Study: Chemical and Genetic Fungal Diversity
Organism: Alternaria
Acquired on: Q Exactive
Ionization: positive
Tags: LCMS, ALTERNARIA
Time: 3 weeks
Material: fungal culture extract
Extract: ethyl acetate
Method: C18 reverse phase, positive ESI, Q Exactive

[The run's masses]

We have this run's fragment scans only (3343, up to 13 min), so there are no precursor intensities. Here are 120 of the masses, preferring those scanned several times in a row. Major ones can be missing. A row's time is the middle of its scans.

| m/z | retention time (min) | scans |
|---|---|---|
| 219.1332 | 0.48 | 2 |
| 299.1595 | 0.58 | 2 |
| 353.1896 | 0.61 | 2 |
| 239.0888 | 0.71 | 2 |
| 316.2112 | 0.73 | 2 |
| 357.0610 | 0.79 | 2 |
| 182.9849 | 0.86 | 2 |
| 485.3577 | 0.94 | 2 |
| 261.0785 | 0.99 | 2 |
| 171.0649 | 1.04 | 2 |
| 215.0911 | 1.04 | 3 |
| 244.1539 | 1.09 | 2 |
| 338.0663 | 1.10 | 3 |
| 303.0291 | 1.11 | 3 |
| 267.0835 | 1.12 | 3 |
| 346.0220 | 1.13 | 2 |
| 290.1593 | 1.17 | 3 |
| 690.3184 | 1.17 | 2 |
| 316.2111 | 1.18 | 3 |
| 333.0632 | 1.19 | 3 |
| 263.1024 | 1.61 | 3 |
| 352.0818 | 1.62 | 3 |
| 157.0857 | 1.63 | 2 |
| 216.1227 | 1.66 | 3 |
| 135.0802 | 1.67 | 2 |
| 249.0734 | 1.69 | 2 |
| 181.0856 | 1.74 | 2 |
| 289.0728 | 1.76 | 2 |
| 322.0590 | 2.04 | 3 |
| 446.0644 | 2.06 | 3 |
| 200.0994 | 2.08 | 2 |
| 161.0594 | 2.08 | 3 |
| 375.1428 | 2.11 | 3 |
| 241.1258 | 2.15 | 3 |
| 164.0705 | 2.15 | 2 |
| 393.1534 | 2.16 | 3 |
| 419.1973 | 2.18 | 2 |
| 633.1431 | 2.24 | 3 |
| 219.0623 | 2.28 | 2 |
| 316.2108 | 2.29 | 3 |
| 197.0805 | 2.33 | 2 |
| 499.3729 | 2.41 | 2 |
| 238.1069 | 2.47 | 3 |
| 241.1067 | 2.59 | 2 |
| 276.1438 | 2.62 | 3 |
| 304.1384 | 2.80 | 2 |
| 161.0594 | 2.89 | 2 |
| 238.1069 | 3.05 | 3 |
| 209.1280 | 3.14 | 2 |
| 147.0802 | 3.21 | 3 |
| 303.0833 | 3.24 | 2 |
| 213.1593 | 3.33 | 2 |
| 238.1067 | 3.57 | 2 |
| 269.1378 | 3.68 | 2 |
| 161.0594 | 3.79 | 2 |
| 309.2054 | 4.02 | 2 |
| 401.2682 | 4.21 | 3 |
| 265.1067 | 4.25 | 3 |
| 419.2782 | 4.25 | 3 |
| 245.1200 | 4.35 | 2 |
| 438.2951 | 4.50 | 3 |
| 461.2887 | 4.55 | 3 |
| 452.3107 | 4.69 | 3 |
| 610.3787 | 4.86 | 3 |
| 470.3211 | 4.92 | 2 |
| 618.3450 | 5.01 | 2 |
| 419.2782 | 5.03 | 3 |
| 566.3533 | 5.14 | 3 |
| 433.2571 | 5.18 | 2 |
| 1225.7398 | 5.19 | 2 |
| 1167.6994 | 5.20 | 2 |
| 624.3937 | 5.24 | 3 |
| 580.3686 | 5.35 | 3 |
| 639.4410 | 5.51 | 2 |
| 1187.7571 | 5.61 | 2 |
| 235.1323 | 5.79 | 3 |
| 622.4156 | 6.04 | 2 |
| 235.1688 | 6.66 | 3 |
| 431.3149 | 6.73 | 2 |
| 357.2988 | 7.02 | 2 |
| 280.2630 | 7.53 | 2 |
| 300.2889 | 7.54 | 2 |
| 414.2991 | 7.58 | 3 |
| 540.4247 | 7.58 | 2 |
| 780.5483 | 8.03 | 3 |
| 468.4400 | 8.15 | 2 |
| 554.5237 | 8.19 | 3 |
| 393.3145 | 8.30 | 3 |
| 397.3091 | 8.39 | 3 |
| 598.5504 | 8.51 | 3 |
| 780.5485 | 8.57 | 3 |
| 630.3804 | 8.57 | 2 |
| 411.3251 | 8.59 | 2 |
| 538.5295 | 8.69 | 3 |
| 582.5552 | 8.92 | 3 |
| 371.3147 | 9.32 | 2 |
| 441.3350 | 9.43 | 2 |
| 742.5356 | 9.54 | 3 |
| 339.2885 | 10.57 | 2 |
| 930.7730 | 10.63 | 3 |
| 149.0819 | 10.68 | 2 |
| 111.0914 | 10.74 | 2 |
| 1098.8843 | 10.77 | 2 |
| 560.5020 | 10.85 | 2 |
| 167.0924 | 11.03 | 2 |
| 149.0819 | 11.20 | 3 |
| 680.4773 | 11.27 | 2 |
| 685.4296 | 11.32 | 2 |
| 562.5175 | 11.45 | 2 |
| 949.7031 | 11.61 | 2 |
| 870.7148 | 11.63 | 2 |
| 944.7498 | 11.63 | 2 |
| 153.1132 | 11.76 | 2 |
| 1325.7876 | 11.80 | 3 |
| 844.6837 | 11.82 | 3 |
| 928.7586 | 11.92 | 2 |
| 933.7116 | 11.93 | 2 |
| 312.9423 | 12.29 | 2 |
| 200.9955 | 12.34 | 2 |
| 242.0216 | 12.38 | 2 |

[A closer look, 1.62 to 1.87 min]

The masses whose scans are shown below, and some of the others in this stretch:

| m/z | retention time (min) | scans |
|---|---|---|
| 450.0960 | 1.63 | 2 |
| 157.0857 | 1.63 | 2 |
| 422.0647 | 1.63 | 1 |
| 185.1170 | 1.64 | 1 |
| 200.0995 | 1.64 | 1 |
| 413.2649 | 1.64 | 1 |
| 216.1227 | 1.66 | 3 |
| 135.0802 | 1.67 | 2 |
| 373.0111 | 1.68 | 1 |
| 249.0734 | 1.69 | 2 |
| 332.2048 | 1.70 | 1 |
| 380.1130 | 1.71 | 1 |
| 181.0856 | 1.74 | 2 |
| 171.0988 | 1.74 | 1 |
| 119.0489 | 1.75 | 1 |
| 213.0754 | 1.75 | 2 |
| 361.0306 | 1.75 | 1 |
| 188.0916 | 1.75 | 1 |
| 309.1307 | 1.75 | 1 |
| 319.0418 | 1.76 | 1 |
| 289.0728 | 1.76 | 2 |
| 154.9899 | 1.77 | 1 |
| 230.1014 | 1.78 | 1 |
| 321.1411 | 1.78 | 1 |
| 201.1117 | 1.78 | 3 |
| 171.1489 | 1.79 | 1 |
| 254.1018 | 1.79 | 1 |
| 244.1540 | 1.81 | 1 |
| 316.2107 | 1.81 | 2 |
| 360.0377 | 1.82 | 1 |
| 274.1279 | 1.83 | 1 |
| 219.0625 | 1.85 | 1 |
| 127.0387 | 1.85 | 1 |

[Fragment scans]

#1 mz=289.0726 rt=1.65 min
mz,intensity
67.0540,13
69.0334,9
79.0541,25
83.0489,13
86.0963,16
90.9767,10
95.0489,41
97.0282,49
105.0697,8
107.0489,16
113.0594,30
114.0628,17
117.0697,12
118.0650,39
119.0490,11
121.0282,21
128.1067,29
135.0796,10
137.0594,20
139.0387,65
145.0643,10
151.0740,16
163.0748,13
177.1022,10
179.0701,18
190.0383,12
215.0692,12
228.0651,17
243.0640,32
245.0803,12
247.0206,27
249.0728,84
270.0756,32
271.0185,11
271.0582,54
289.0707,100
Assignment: Fragments with one fitting formula: 139.0387 C7H7O3+, 118.0650 C8H8N+, 117.0697 C9H9+, 113.0594 C6H9O2+, 107.0489 C7H7O+, 105.0697 C8H9+, 97.0282 C5H5O2+, 95.0489 C6H7O+, 86.0963 C5H12N+, 83.0489 C5H7O+, 79.0541 C6H7+, 69.0334 C4H5O+, 67.0540 C5H7+. Formula: undetermined. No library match.

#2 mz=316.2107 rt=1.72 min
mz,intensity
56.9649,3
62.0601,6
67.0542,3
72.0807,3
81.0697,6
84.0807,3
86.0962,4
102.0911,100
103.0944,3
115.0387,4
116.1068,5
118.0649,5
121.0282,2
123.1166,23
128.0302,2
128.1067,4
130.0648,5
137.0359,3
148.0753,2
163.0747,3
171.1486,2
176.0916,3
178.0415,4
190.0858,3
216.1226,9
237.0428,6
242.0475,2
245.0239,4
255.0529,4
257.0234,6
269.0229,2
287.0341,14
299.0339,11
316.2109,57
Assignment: [M+H]+ of C16H29NO5; a weak lead is COC(=O)CCC(=O)OCCN1C(C)(C)CC(O)CC1(C)C or something close to it.
Possible structures for C16H29NO5 [M+H]+ (probability):
- COC(=O)CCC(=O)OCCN1C(C)(C)CC(O)CC1(C)C: 0.12
- C=C(CC(=O)OC)OOCCN1C(C)(C)CC(O)CC1(C)C: 0.03
- something else: 0.85
Annotated peaks:
- 316.2109: C16H30NO5+ (precursor)
- 216.1226: C10H18NO4+
- 130.0648: C9H8N+
- 123.1166: C9H15+
- 118.0649: C8H8N+
- 116.1068: C6H14NO+
- 115.0387: C5H7O3+
- 102.0911: C5H12NO+
- 81.0697: C6H9+
- 62.0601: C2H8NO+

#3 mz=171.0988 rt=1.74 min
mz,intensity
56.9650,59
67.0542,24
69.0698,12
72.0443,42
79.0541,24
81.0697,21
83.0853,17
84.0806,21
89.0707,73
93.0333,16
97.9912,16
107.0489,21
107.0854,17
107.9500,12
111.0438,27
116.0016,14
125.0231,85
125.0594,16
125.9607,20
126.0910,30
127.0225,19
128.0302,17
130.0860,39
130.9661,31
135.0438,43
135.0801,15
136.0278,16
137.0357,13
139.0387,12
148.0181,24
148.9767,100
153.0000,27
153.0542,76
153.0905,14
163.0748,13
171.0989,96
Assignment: Fragments with one fitting formula: 130.0860 C6H12NO2+, 126.0910 C7H12NO+, 125.0594 C7H9O2+, 111.0438 C6H7O2+. Formula: undetermined. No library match.

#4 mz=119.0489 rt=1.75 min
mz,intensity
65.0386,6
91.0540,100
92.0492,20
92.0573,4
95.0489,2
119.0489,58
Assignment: Composition C8H7O+; not identified further.
Annotated peaks:
- 119.0489: C8H7O+ (precursor)
- 91.0540: C7H7+ loss of CO
- 65.0386: C5H5+ loss of C3H2O

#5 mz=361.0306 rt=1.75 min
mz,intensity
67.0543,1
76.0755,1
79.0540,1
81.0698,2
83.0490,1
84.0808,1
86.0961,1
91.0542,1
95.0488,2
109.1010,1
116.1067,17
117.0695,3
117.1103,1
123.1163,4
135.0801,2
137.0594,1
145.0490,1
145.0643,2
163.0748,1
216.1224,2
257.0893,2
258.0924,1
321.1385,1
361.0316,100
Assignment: Fragments with one fitting formula: 135.0801 C9H11O+, 123.1163 C9H15+, 117.0695 C9H9+, 116.1067 C6H14NO+, 95.0488 C6H7O+, 84.0808 C5H10N+, 81.0698 C6H9+, 76.0755 C3H10NO+. Formula: undetermined. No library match.

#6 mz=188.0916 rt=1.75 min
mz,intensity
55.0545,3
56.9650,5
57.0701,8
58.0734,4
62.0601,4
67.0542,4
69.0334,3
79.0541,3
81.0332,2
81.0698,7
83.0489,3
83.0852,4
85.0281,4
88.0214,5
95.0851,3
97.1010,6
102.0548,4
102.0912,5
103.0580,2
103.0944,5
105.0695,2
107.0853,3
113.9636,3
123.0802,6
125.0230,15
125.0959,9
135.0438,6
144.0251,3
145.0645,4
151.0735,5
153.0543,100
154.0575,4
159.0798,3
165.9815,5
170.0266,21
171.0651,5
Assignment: Ion C8H14NO4+, likely [M+NH4]+ of C8H10O4; structure open. Class: Furans.
Annotated peaks:
- 171.0651: C8H11O4+ loss of NH3
- 153.0543: C8H9O3+ loss of H2O + NH3
- 135.0438: C8H7O2+ loss of 2 H2O + NH3
- 125.0230: C6H5O3+
- 97.1010: C7H13+ loss of CHNO4
- 81.0698: C6H9+
- 57.0701: C4H9+

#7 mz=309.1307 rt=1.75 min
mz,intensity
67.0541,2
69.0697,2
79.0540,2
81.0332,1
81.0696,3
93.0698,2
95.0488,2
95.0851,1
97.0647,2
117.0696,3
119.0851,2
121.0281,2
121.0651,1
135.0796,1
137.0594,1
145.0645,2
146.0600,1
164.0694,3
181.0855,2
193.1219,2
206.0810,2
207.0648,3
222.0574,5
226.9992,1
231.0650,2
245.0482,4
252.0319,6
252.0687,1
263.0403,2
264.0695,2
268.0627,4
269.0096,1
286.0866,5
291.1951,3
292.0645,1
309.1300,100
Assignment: Probably not a sample metabolite as such: calcium adduct ion, CaC14H25N2OS+.

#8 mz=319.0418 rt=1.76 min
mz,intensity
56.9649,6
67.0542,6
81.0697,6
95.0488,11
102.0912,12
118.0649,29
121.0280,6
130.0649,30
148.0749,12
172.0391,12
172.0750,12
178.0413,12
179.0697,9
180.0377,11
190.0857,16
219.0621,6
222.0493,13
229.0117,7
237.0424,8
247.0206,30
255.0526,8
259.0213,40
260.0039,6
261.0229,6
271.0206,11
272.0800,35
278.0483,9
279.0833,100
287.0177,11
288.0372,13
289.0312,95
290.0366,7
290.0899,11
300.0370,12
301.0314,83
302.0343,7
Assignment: Ion C13H12NaO8+, likely [M+Na]+ of C13H12O8; structure open.

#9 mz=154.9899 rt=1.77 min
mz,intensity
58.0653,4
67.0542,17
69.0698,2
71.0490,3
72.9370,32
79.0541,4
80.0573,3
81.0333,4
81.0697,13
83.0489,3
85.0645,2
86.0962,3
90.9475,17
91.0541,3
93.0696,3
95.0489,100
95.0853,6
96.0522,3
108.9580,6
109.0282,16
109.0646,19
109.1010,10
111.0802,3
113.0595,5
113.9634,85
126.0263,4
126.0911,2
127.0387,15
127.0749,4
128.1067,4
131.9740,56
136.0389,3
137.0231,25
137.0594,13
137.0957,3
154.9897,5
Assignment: Probably not a sample metabolite as such: iron adduct ion, FeC4H7N2O+. A better scan would help confirm this.

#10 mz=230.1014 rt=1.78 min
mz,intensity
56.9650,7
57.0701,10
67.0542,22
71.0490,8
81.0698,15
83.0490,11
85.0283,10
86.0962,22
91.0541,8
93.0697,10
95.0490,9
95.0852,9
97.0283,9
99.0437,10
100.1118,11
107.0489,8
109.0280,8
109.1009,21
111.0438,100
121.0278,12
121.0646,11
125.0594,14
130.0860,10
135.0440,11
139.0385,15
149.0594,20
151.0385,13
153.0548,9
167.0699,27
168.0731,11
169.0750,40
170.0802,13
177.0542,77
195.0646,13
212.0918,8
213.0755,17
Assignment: Composition C10H16NO5+; not identified further.
Annotated peaks:
- 213.0755: C10H13O5+ loss of NH3
- 212.0918: C10H14NO4+ loss of H2O
- 195.0646: C10H11O4+ loss of H2O + NH3
- 177.0542: C10H9O3+ loss of 2 H2O + NH3
- 167.0699: C9H11O3+ loss of CH5NO2
- 153.0548: C8H9O3+ loss of C2H7NO2
- 151.0385: C8H7O3+
- 149.0594: C9H9O2+
- 139.0385: C7H7O3+ loss of C3H9NO2
- 135.0440: C8H7O2+
- 125.0594: C7H9O2+
- 121.0646: C8H9O+
- 121.0278: C7H5O2+
- 111.0438: C6H7O2+
- 109.1009: C8H13+
- 109.0280: C6H5O2+
- 107.0489: C7H7O+
- 99.0437: C5H7O2+
- 97.0283: C5H5O2+
- 95.0852: C7H11+
- 95.0490: C6H7O+
- 93.0697: C7H9+
- 91.0541: C7H7+
- 85.0283: C4H5O2+
- 83.0490: C5H7O+
- 81.0698: C6H9+
- 71.0490: C4H7O+
- 67.0542: C5H7+
- 57.0701: C4H9+

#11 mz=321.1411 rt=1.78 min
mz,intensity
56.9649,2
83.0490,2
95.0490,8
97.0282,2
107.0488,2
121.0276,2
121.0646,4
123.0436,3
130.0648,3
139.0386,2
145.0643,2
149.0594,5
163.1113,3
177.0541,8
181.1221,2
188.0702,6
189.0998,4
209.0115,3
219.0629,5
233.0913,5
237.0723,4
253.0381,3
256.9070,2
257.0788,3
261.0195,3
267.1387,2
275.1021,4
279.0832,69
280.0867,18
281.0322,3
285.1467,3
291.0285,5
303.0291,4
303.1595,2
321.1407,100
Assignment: Best ion formula, uncertain: C14H22N2NaO5+. This ion alone may not settle the call.

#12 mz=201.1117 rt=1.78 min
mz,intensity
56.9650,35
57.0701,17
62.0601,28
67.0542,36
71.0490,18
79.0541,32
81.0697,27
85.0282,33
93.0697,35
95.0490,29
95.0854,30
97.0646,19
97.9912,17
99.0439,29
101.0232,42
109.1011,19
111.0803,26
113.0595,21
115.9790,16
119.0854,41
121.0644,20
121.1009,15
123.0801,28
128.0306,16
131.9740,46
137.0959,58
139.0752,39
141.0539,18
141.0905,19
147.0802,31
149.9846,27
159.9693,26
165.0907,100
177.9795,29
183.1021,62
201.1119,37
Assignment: Composition C10H17O4+; not identified further.
Annotated peaks:
- 201.1119: C10H17O4+ (precursor)
- 183.1021: C10H15O3+ loss of H2O
- 165.0907: C10H13O2+ loss of 2 H2O
- 147.0802: C10H11O+ loss of 3 H2O
- 141.0905: C8H13O2+ loss of C2H4O2
- 141.0539: C7H9O3+ loss of C3H8O
- 139.0752: C8H11O2+ loss of C2H6O2
- 137.0959: C9H13O+ loss of CH2O2 + H2O
- 123.0801: C8H11O+ loss of C2H6O3
- 121.1009: C9H13+ loss of CH4O4
- 121.0644: C8H9O+
- 119.0854: C9H11+
- 113.0595: C6H9O2+ loss of C4H8O2
- 111.0803: C7H11O+ loss of C3H6O3
- 109.1011: C8H13+ loss of C2H4O4
- 101.0232: C4H5O3+
- 99.0439: C5H7O2+
- 97.0646: C6H9O+
- 95.0854: C7H11+
- 95.0490: C6H7O+
- 93.0697: C7H9+
- 85.0282: C4H5O2+
- 81.0697: C6H9+
- 79.0541: C6H7+
- 71.0490: C4H7O+
- 67.0542: C5H7+
- 57.0701: C4H9+

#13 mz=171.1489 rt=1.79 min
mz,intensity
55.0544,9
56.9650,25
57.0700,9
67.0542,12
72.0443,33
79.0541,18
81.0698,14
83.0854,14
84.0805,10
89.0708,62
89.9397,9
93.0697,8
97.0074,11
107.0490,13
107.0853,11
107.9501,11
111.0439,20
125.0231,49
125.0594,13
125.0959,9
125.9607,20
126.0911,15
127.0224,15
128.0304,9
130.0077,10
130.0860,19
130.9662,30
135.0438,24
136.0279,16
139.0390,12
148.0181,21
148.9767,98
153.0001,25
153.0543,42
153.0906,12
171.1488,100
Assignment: Composition C9H19N2O+; not identified further. A better scan would help confirm this. Some main peaks are unassigned, so the spectrum may be mixed.

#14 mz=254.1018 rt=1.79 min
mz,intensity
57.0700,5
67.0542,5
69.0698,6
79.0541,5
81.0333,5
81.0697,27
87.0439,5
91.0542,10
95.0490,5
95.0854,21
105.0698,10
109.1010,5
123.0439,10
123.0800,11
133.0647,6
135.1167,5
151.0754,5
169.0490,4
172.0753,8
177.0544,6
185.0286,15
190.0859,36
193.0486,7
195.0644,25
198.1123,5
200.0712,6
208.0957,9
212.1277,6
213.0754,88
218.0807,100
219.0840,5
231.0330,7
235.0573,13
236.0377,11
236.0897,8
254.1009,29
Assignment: Composition C12H16NO5+; not identified further.
Annotated peaks:
- 254.1009: C12H16NO5+ (precursor)
- 218.0807: C12H12NO3+ loss of 2 H2O
- 213.0754: C10H13O5+ loss of C2H3N
- 208.0957: C11H14NO3+ loss of CH2O2
- 200.0712: C12H10NO2+ loss of 3 H2O
- 198.1123: C10H16NO3+ loss of C2O2
- 195.0644: C10H11O4+ loss of C2H5NO
- 193.0486: C10H9O4+ loss of C2H7NO
- 190.0859: C11H12NO2+ loss of CH2O2 + H2O
- 177.0544: C10H9O3+ loss of C2H7NO2
- 172.0753: C11H10NO+
- 169.0490: C8H9O4+ loss of C4H7NO
- 151.0754: C9H11O2+
- 135.1167: C10H15+
- 133.0647: C9H9O+
- 123.0800: C8H11O+
- 123.0439: C7H7O2+
- 109.1010: C8H13+
- 105.0698: C8H9+
- 95.0854: C7H11+
- 95.0490: C6H7O+
- 91.0542: C7H7+
- 87.0439: C4H7O2+
- 81.0697: C6H9+
- 81.0333: C5H5O+
- 79.0541: C6H7+
- 69.0698: C5H9+
- 67.0542: C5H7+
- 57.0700: C4H9+

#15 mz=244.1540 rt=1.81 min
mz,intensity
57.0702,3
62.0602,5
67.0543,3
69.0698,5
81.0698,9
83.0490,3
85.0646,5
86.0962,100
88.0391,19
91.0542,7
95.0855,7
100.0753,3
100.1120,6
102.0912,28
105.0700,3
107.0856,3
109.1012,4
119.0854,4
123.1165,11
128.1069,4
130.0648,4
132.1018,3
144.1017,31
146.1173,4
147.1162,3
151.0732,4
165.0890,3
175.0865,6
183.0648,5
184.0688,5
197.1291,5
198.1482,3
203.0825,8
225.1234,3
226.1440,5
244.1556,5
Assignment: Composition C12H22NO4+; not identified further. Class: Carboxylic acids and derivatives.
Annotated peaks:
- 244.1556: C12H22NO4+ (precursor)
- 226.1440: C12H20NO3+ loss of H2O
- 146.1173: C7H16NO2+ loss of C5H6O2
- 144.1017: C7H14NO2+
- 128.1069: C7H14NO+
- 123.1165: C9H15+
- 119.0854: C9H11+
- 102.0912: C5H12NO+
- 100.1120: C6H14N+
- 95.0855: C7H11+
- 91.0542: C7H7+
- 88.0391: C3H6NO2+
- 86.0962: C5H12N+
- 85.0646: C5H9O+
- 81.0698: C6H9+
- 69.0698: C5H9+
- 62.0602: C2H8NO+

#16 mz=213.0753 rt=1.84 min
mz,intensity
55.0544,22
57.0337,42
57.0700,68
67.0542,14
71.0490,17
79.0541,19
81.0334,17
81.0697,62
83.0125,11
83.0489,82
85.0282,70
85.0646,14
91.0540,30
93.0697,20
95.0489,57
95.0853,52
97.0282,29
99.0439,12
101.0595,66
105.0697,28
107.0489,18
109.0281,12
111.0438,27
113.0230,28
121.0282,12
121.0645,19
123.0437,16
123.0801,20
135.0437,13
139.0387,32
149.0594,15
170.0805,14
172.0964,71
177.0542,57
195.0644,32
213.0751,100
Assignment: Mass differences fit H2O to 195.0644, 2 H2O to 177.0542, CH2O2 + H2O to 149.0594, C5H8O4 to 81.0334. Fragments with one fitting formula: 139.0387 C7H7O3+, 123.0801 C8H11O+, 123.0437 C7H7O2+, 121.0645 C8H9O+, 113.0230 C5H5O3+, 111.0438 C6H7O2+, 109.0281 C6H5O2+, 107.0489 C7H7O+, 105.0697 C8H9+, 101.0595 C5H9O2+, 99.0439 C5H7O2+, 97.0282 C5H5O2+, 95.0853 C7H11+, 95.0489 C6H7O+, 93.0697 C7H9+, 91.0540 C7H7+, 85.0646 C5H9O+, 85.0282 C4H5O2+, 83.0489 C5H7O+, 83.0125 C4H3O2+, 81.0697 C6H9+, 81.0334 C5H5O+, 79.0541 C6H7+, 71.0490 C4H7O+, 67.0542 C5H7+, 57.0700 C4H9+, 57.0337 C3H5O+, 55.0544 C4H7+. Formula: undetermined. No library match.

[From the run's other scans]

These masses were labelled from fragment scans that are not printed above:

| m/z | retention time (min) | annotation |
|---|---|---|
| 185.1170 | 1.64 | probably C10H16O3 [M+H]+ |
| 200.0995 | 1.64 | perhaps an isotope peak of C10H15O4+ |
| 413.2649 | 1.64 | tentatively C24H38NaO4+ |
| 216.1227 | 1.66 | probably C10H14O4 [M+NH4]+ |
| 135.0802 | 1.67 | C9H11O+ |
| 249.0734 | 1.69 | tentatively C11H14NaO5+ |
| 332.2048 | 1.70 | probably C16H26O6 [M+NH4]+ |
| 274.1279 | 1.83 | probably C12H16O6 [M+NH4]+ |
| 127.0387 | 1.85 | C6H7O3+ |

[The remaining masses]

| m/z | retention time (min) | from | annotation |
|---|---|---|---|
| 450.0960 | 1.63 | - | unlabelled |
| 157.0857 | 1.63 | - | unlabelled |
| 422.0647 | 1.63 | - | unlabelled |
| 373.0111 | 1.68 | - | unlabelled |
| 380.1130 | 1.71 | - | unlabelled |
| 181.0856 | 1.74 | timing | probably [M+H-H2O]+ of the molecule that gives 216.1227 (C10H14O4) |
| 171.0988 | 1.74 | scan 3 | unlabelled |
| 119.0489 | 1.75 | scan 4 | C8H7O+ |
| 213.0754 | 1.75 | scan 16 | unlabelled |
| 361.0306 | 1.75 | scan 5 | unlabelled |
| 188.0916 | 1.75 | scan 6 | probably C8H10O4 [M+NH4]+ |
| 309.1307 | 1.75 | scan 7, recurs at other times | probably a calcium adduct ion (perhaps background, or a peak's tail) |
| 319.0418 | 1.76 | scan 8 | probably C13H12O8 [M+Na]+ |
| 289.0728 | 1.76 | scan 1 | unlabelled |
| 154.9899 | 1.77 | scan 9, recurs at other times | probably an iron adduct ion (perhaps background, or a peak's tail) |
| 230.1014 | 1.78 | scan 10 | C10H16NO5+ |
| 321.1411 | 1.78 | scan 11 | tentatively C14H22N2NaO5+ |
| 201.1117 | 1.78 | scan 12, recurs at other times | C10H17O4+ (perhaps background, or a peak's tail) |
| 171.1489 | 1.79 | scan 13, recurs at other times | probably C9H19N2O+ (the spectrum may be mixed) (perhaps background, or a peak's tail) |
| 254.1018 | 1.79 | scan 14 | C12H16NO5+ |
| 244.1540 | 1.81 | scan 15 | C12H22NO4+ |
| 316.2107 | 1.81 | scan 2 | tentatively COC(=O)CCC(=O)OCCN1C(C)(C)CC(O)CC1(C)C or an isomer, C16H29NO5 [M+H]+, usually a lab contaminant |
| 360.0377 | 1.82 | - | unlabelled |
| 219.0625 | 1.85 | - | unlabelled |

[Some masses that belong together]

- At 1.66 min, 2 masses probably come from one molecule, C10H14O4: 216.1227 [M+NH4]+ and 181.0856 [M+H-H2O]+.